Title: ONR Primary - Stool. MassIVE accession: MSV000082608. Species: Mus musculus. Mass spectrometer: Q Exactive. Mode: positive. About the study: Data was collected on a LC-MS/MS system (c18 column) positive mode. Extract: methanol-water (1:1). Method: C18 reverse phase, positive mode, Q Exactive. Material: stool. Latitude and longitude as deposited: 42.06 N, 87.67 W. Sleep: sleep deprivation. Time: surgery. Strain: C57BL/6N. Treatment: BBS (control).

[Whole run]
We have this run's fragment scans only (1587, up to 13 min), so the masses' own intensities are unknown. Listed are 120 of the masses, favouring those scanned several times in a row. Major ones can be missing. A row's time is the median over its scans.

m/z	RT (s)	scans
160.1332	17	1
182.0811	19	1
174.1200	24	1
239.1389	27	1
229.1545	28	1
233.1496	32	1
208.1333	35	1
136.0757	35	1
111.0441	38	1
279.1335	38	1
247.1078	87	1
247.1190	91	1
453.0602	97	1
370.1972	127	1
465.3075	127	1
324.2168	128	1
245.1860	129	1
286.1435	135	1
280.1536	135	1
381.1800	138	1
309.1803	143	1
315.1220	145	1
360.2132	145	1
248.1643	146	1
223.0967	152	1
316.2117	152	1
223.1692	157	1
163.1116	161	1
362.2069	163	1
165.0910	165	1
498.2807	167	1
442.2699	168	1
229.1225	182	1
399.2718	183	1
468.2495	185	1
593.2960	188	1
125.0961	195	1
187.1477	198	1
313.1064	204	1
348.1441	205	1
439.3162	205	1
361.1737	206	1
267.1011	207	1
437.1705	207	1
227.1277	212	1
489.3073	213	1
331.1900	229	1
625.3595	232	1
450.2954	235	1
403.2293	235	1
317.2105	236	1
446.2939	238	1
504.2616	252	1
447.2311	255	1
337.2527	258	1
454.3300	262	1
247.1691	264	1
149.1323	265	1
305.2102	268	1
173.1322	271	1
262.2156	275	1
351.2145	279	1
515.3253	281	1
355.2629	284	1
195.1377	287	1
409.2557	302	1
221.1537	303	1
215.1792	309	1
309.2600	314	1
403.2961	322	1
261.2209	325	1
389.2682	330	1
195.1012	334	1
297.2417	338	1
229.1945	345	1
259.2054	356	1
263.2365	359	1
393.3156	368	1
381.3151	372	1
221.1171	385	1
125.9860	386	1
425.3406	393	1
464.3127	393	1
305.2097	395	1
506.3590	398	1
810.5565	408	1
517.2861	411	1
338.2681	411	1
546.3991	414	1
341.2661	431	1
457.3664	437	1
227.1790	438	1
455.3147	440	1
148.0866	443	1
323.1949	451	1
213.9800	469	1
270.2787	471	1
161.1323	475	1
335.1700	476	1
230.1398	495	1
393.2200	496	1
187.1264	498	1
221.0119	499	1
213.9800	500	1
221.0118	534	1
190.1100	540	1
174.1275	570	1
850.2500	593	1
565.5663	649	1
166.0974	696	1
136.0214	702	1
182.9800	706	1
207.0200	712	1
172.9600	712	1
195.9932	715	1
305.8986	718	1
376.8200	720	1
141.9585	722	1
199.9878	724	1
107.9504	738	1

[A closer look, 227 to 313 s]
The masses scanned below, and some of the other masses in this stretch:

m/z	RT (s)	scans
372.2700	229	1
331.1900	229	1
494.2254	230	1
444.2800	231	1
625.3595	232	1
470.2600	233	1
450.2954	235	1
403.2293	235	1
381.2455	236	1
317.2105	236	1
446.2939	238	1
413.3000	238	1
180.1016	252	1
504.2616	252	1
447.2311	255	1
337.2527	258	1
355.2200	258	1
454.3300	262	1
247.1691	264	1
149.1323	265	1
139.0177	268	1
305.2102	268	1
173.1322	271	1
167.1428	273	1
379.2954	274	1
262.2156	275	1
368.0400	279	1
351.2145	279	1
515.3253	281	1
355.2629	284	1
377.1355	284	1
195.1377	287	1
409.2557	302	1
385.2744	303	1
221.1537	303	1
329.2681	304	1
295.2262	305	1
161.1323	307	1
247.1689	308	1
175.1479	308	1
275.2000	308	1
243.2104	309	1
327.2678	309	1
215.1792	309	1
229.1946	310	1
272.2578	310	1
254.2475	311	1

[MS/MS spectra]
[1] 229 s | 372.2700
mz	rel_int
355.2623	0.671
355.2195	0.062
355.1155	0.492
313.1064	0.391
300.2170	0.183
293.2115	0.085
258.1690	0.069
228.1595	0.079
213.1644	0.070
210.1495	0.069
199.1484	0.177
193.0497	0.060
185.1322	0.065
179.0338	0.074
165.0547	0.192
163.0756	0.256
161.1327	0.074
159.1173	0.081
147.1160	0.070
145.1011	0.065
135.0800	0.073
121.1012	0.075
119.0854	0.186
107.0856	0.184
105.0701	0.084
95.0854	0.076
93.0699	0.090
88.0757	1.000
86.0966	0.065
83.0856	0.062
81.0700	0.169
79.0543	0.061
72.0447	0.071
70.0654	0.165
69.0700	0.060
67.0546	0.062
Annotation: Small ions: 161.1327 C12H17+, 159.1173 C12H15+, 147.1160 C11H15+, 145.1011 C11H13+, 121.1012 C9H13+, 119.0854 C9H11+, 107.0856 C8H11+, 105.0701 C8H9+, 95.0854 C7H11+, 93.0699 C7H9+, 88.0757 C4H10NO+, 86.0966 C5H12N+, 83.0856 C6H11+, 81.0700 C6H9+, 79.0543 C6H7+, 72.0447 C3H6NO+, 70.0654 C4H8N+, 69.0700 C5H9+, 67.0546 C5H7+. Commonly read as 70.0654 (proline immonium), though other structures fit. No confident formula. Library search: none.

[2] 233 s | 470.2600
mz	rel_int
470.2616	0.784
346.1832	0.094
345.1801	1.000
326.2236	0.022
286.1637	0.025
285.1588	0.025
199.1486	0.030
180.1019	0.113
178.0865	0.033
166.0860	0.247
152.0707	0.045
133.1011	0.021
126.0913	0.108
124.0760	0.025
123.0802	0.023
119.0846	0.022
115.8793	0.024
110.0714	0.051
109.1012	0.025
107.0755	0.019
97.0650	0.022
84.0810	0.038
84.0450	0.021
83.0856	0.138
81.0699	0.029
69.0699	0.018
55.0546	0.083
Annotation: Small ions: 126.0913 C7H12NO+, 83.0856 C6H11+, 55.0546 C4H7+. No confident formula. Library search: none.

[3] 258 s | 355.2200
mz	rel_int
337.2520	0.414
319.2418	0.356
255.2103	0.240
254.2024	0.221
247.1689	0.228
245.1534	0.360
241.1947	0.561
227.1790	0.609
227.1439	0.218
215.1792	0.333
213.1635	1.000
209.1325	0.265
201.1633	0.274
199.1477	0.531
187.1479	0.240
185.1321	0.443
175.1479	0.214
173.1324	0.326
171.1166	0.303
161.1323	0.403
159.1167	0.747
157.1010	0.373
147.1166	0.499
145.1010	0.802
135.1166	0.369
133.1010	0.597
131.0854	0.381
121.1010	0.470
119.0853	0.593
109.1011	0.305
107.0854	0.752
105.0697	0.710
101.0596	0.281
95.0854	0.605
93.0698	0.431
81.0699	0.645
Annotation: Small ions: 173.1324 C13H17+, 171.1166 C13H15+, 161.1323 C12H17+, 159.1167 C12H15+, 157.1010 C12H13+, 147.1166 C11H15+, 145.1010 C11H13+, 135.1166 C10H15+, 133.1010 C10H13+, 131.0854 C10H11+, 121.1010 C9H13+, 119.0853 C9H11+, 109.1011 C8H13+, 107.0854 C8H11+, 105.0697 C8H9+, 101.0596 C5H9O2+, 95.0854 C7H11+, 93.0698 C7H9+, 81.0699 C6H9+. No confident formula. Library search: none.

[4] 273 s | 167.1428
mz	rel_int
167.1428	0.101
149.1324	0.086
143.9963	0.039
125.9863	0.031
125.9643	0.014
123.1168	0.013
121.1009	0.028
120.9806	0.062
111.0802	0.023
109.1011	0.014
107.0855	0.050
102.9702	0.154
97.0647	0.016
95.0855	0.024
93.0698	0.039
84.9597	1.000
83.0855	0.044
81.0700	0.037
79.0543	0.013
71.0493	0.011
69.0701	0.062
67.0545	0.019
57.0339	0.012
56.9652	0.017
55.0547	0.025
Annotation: Ion formula C11H19O+; adduct and structure open. Some main peaks are unassigned, so the spectrum may be mixed.

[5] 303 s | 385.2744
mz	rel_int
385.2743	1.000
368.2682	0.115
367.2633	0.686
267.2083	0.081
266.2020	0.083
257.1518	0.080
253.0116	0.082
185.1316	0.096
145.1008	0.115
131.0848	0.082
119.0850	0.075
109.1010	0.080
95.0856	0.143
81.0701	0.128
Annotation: Best ion formula, uncertain: C25H37O3+.
Peak formulas, by exact mass:
- 81.0701 C6H9+
- 95.0856 C7H11+
- 109.1010 C8H13+
- 119.0850 C9H11+
- 131.0848 C10H11+
- 145.1008 C11H13+
- 185.1316 C14H17+
- 266.2020 C20H26+•
- 367.2633 C25H35O2+
- 385.2743 C25H37O3+ (precursor)

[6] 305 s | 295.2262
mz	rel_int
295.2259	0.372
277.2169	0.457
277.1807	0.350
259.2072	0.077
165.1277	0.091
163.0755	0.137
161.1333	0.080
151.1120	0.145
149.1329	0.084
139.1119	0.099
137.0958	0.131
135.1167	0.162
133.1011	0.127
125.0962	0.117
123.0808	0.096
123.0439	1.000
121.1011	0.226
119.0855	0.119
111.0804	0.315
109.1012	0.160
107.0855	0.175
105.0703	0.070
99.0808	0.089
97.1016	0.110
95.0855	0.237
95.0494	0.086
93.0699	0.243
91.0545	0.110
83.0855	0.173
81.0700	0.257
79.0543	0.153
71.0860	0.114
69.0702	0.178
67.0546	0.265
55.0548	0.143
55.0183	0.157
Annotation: Ion formula C18H31O3+; adduct and structure open.
Peak formulas, by exact mass:
- 55.0183 C3H3O+
- 55.0548 C4H7+
- 67.0546 C5H7+
- 69.0702 C5H9+
- 71.0860 C5H11+
- 79.0543 C6H7+
- 81.0700 C6H9+
- 83.0855 C6H11+
- 91.0545 C7H7+
- 93.0699 C7H9+
- 95.0494 C6H7O+
- 95.0855 C7H11+
- 97.1016 C7H13+
- 99.0808 C6H11O+
- 105.0703 C8H9+
- 107.0855 C8H11+
- 109.1012 C8H13+
- 111.0804 C7H11O+
- 119.0855 C9H11+
- 121.1011 C9H13+
- 123.0439 C7H7O2+
- 123.0808 C8H11O+
- 125.0962 C8H13O+
- 133.1011 C10H13+
- 135.1167 C10H15+
- 137.0958 C9H13O+
- 139.1119 C9H15O+
- 149.1329 C11H17+
- 151.1120 C10H15O+
- 161.1333 C12H17+
- 165.1277 C11H17O+
- 277.2169 C18H29O2+
- 295.2259 C18H31O3+ (precursor)

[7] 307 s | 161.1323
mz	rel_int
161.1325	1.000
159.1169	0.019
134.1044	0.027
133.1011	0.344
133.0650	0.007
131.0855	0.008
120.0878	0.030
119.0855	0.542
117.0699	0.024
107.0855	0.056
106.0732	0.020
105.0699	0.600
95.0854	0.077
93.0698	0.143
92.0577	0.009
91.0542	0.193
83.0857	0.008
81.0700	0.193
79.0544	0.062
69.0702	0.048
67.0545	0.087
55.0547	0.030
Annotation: Ion formula C12H17+; adduct and structure open.
Peak formulas, by exact mass:
- 55.0547 C4H7+
- 67.0545 C5H7+
- 69.0702 C5H9+
- 79.0544 C6H7+
- 81.0700 C6H9+
- 91.0542 C7H7+
- 93.0698 C7H9+
- 95.0854 C7H11+
- 105.0699 C8H9+
- 107.0855 C8H11+
- 117.0699 C9H9+
- 119.0855 C9H11+
- 133.1011 C10H13+
- 161.1325 C12H17+ (precursor)

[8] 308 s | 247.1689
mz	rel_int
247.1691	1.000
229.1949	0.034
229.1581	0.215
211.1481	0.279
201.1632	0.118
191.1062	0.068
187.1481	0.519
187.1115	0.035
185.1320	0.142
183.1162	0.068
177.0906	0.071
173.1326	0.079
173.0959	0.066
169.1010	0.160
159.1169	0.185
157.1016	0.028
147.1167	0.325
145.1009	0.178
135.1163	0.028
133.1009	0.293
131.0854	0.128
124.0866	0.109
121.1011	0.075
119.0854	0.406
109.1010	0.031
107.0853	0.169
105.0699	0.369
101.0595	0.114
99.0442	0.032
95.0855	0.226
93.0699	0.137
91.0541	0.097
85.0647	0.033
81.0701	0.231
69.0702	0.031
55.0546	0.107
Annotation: Ion formula C16H23O2+; adduct and structure open.
Peak formulas, by exact mass:
- 55.0546 C4H7+
- 69.0702 C5H9+
- 81.0701 C6H9+
- 85.0647 C5H9O+
- 91.0541 C7H7+
- 93.0699 C7H9+
- 95.0855 C7H11+
- 99.0442 C5H7O2+
- 101.0595 C5H9O2+
- 105.0699 C8H9+
- 107.0853 C8H11+
- 109.1010 C8H13+
- 119.0854 C9H11+
- 121.1011 C9H13+
- 131.0854 C10H11+
- 133.1009 C10H13+
- 135.1163 C10H15+
- 145.1009 C11H13+
- 147.1167 C11H15+
- 157.1016 C12H13+
- 159.1169 C12H15+
- 169.1010 C13H13+
- 173.0959 C12H13O+
- 173.1326 C13H17+
- 177.0906 C11H13O2+
- 183.1162 C14H15+
- 185.1320 C14H17+
- 187.1115 C13H15O+
- 187.1481 C14H19+
- 191.1062 C12H15O2+
- 201.1632 C15H21+
- 211.1481 C16H19+
- 229.1581 C16H21O+
- 247.1691 C16H23O2+ (precursor)

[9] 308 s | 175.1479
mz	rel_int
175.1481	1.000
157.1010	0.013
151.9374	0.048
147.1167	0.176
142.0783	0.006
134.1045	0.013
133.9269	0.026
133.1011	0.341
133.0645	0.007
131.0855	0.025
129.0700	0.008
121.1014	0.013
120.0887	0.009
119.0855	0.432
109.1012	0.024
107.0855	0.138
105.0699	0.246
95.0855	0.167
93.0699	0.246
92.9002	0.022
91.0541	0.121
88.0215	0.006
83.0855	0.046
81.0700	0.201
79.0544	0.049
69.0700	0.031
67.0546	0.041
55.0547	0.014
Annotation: Ion formula C13H19+; adduct and structure open.
Peak formulas, by exact mass:
- 67.0546 C5H7+
- 69.0700 C5H9+
- 79.0544 C6H7+
- 81.0700 C6H9+
- 83.0855 C6H11+
- 91.0541 C7H7+
- 93.0699 C7H9+
- 95.0855 C7H11+
- 105.0699 C8H9+
- 107.0855 C8H11+
- 109.1012 C8H13+
- 119.0855 C9H11+
- 131.0855 C10H11+
- 133.1011 C10H13+
- 147.1167 C11H15+
- 175.1481 C13H19+ (precursor)

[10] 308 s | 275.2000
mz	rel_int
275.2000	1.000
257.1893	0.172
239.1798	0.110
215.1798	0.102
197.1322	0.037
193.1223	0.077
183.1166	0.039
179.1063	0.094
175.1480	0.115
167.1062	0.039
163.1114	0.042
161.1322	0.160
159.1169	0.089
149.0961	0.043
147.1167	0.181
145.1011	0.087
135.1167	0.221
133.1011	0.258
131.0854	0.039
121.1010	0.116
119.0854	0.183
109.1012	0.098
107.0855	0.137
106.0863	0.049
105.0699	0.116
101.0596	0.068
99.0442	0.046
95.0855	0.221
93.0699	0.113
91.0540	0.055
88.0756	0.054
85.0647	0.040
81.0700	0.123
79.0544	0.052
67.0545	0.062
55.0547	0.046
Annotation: Ion formula C18H27O2+; adduct and structure open.
Peak formulas, by exact mass:
- 55.0547 C4H7+
- 67.0545 C5H7+
- 79.0544 C6H7+
- 81.0700 C6H9+
- 85.0647 C5H9O+
- 91.0540 C7H7+
- 93.0699 C7H9+
- 95.0855 C7H11+
- 99.0442 C5H7O2+
- 101.0596 C5H9O2+
- 105.0699 C8H9+
- 107.0855 C8H11+
- 109.1012 C8H13+
- 119.0854 C9H11+
- 121.1010 C9H13+
- 131.0854 C10H11+
- 133.1011 C10H13+
- 135.1167 C10H15+
- 145.1011 C11H13+
- 147.1167 C11H15+
- 149.0961 C10H13O+
- 159.1169 C12H15+
- 161.1322 C12H17+
- 163.1114 C11H15O+
- 167.1062 C10H15O2+
- 175.1480 C13H19+
- 179.1063 C11H15O2+
- 193.1223 C12H17O2+
- 197.1322 C15H17+
- 215.1798 C16H23+
- 239.1798 C18H23+
- 257.1893 C18H25O+
- 275.2000 C18H27O2+ (precursor)

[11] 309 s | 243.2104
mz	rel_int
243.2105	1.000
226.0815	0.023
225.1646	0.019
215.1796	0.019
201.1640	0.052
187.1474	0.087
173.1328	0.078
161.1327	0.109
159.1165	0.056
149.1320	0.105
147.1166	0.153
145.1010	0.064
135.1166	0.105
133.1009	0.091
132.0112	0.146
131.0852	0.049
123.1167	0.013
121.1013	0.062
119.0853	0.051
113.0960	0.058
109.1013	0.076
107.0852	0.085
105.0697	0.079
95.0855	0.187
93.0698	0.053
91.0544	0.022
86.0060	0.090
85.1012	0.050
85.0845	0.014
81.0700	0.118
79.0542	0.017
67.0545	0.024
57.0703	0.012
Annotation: Ion formula C18H27+; adduct and structure open.
Peak formulas, by exact mass:
- 57.0703 C4H9+
- 67.0545 C5H7+
- 79.0542 C6H7+
- 81.0700 C6H9+
- 85.1012 C6H13+
- 91.0544 C7H7+
- 93.0698 C7H9+
- 95.0855 C7H11+
- 105.0697 C8H9+
- 107.0852 C8H11+
- 109.1013 C8H13+
- 119.0853 C9H11+
- 121.1013 C9H13+
- 123.1167 C9H15+
- 131.0852 C10H11+
- 133.1009 C10H13+
- 135.1166 C10H15+
- 145.1010 C11H13+
- 147.1166 C11H15+
- 149.1320 C11H17+
- 159.1165 C12H15+
- 161.1327 C12H17+
- 173.1328 C13H17+
- 187.1474 C14H19+
- 201.1640 C15H21+
- 215.1796 C16H23+
- 243.2105 C18H27+ (precursor)

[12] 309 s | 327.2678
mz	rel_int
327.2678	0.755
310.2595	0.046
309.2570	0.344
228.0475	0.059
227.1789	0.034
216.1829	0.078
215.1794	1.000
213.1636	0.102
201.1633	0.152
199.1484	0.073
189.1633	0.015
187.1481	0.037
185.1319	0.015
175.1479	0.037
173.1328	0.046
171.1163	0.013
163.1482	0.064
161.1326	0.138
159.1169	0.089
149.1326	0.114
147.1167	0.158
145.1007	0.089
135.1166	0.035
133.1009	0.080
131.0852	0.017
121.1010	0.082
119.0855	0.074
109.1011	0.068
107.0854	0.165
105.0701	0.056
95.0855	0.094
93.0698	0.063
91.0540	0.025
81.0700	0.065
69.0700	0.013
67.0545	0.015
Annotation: Ion formula C23H35O+; adduct and structure open.
Candidates for C23H34O [M+H]+, with the chance of each:
- C=C1C=CCC23CCC4C(CCC5CC(O)CCC54C)C2CCC13 0.07
- C#CC(C)C1CCC2C3CC=C4CC(O)CCC4(C)C3CCC12C 0.06
- CC1CC(O)CC2CCC3=C4CCC5CCCCC5C4=CCC3C12 0.03
- other 0.84
Peak formulas, by exact mass:
- 81.0700 C6H9+
- 93.0698 C7H9+
- 95.0855 C7H11+
- 105.0701 C8H9+
- 107.0854 C8H11+
- 109.1011 C8H13+
- 119.0855 C9H11+
- 121.1010 C9H13+
- 133.1009 C10H13+
- 145.1007 C11H13+
- 147.1167 C11H15+
- 149.1326 C11H17+
- 159.1169 C12H15+
- 161.1326 C12H17+
- 163.1482 C12H19+
- 173.1328 C13H17+
- 199.1484 C15H19+
- 201.1633 C15H21+
- 213.1636 C16H21+
- 215.1794 C16H23+
- 309.2570 C23H33+
- 327.2678 C23H35O+ (precursor)

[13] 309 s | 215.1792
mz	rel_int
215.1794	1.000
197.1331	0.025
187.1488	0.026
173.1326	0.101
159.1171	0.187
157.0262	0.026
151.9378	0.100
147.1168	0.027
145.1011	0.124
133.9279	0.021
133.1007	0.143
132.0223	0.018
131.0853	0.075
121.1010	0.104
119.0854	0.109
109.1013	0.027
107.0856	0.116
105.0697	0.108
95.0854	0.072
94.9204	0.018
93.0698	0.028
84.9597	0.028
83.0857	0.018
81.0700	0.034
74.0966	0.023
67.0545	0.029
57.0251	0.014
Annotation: Ion formula C16H23+; adduct and structure open.
Peak formulas, by exact mass:
- 67.0545 C5H7+
- 81.0700 C6H9+
- 83.0857 C6H11+
- 93.0698 C7H9+
- 95.0854 C7H11+
- 105.0697 C8H9+
- 107.0856 C8H11+
- 109.1013 C8H13+
- 119.0854 C9H11+
- 121.1010 C9H13+
- 131.0853 C10H11+
- 133.1007 C10H13+
- 145.1011 C11H13+
- 147.1168 C11H15+
- 159.1171 C12H15+
- 173.1326 C13H17+
- 187.1488 C14H19+
- 215.1794 C16H23+ (precursor)

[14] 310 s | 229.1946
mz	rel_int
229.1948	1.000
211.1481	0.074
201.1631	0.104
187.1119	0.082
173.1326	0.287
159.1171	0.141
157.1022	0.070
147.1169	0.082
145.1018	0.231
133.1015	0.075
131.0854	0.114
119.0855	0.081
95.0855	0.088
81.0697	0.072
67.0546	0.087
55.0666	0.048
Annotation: Ion formula C17H25+; adduct and structure open.
Peak formulas, by exact mass:
- 67.0546 C5H7+
- 81.0697 C6H9+
- 95.0855 C7H11+
- 119.0855 C9H11+
- 131.0854 C10H11+
- 133.1015 C10H13+
- 145.1018 C11H13+
- 147.1169 C11H15+
- 159.1171 C12H15+
- 173.1326 C13H17+
- 201.1631 C15H21+
- 229.1948 C17H25+ (precursor)

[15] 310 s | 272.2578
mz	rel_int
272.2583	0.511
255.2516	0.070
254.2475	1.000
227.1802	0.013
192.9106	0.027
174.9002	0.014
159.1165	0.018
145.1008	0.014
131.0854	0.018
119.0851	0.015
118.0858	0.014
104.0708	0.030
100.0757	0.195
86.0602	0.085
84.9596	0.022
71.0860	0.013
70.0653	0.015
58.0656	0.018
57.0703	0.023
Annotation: C16H34NO2+; most likely C16H33NO2 as [M+H]+. No structure assigned.
Candidates for C16H33NO2 [M+H]+, with the chance of each:
- CCCCCCCCCCCCN1CCOC(O)C1 (in silico) 0.11
- other 0.89
Peak formulas, by exact mass:
- 86.0602 C4H8NO+
- 100.0757 C5H10NO+
- 254.2475 C16H32NO+
- 272.2583 C16H34NO2+ (precursor)

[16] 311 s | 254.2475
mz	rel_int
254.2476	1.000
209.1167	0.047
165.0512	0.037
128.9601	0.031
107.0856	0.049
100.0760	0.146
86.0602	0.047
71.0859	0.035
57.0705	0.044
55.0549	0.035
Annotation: Ion formula C16H32NO+; adduct and structure open.
Candidates for C16H31NO [M+H]+, with the chance of each:
- C=CCCCCCC(=O)NCCCCCCCC (in silico) 0.17
- amylamine-C11:1, C=CCCCCCCCCC(=O)NCCCCC 0.12
- other 0.71
Peak formulas, by exact mass:
- 55.0549 C4H7+
- 57.0705 C4H9+
- 71.0859 C5H11+
- 86.0602 C4H8NO+
- 100.0760 C5H10NO+
- 107.0856 C8H11+
- 254.2476 C16H32NO+ (precursor)

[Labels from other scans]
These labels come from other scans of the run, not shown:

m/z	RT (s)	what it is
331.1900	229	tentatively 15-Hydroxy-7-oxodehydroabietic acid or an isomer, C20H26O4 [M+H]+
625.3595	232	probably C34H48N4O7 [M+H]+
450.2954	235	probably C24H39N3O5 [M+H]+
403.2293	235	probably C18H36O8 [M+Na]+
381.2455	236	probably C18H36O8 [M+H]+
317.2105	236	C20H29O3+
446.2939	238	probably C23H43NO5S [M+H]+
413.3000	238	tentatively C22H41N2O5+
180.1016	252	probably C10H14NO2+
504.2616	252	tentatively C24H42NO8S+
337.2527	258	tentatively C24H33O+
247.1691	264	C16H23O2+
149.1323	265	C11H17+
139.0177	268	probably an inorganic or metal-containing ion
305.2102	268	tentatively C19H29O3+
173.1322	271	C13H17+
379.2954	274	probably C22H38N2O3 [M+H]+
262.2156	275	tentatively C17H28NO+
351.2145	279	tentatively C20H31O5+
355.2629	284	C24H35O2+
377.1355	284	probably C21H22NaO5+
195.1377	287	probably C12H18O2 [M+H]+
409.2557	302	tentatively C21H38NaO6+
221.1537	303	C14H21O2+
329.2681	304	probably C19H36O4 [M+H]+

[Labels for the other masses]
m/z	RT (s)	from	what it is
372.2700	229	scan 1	not assigned
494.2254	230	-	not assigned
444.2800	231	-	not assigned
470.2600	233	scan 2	not assigned
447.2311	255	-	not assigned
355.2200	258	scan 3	not assigned
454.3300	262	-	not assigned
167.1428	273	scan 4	probably C11H19O+ (the spectrum may be mixed)
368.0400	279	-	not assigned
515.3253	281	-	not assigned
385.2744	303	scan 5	tentatively C25H37O3+
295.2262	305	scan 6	C18H31O3+
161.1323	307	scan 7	C12H17+
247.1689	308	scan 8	C16H23O2+
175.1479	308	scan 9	C13H19+
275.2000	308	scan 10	C18H27O2+
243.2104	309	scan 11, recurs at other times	C18H27+ (perhaps background, or a peak's tail)
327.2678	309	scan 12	C23H35O+
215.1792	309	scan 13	C16H23+
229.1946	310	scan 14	C17H25+
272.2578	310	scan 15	probably C16H33NO2 [M+H]+
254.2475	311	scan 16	C16H32NO+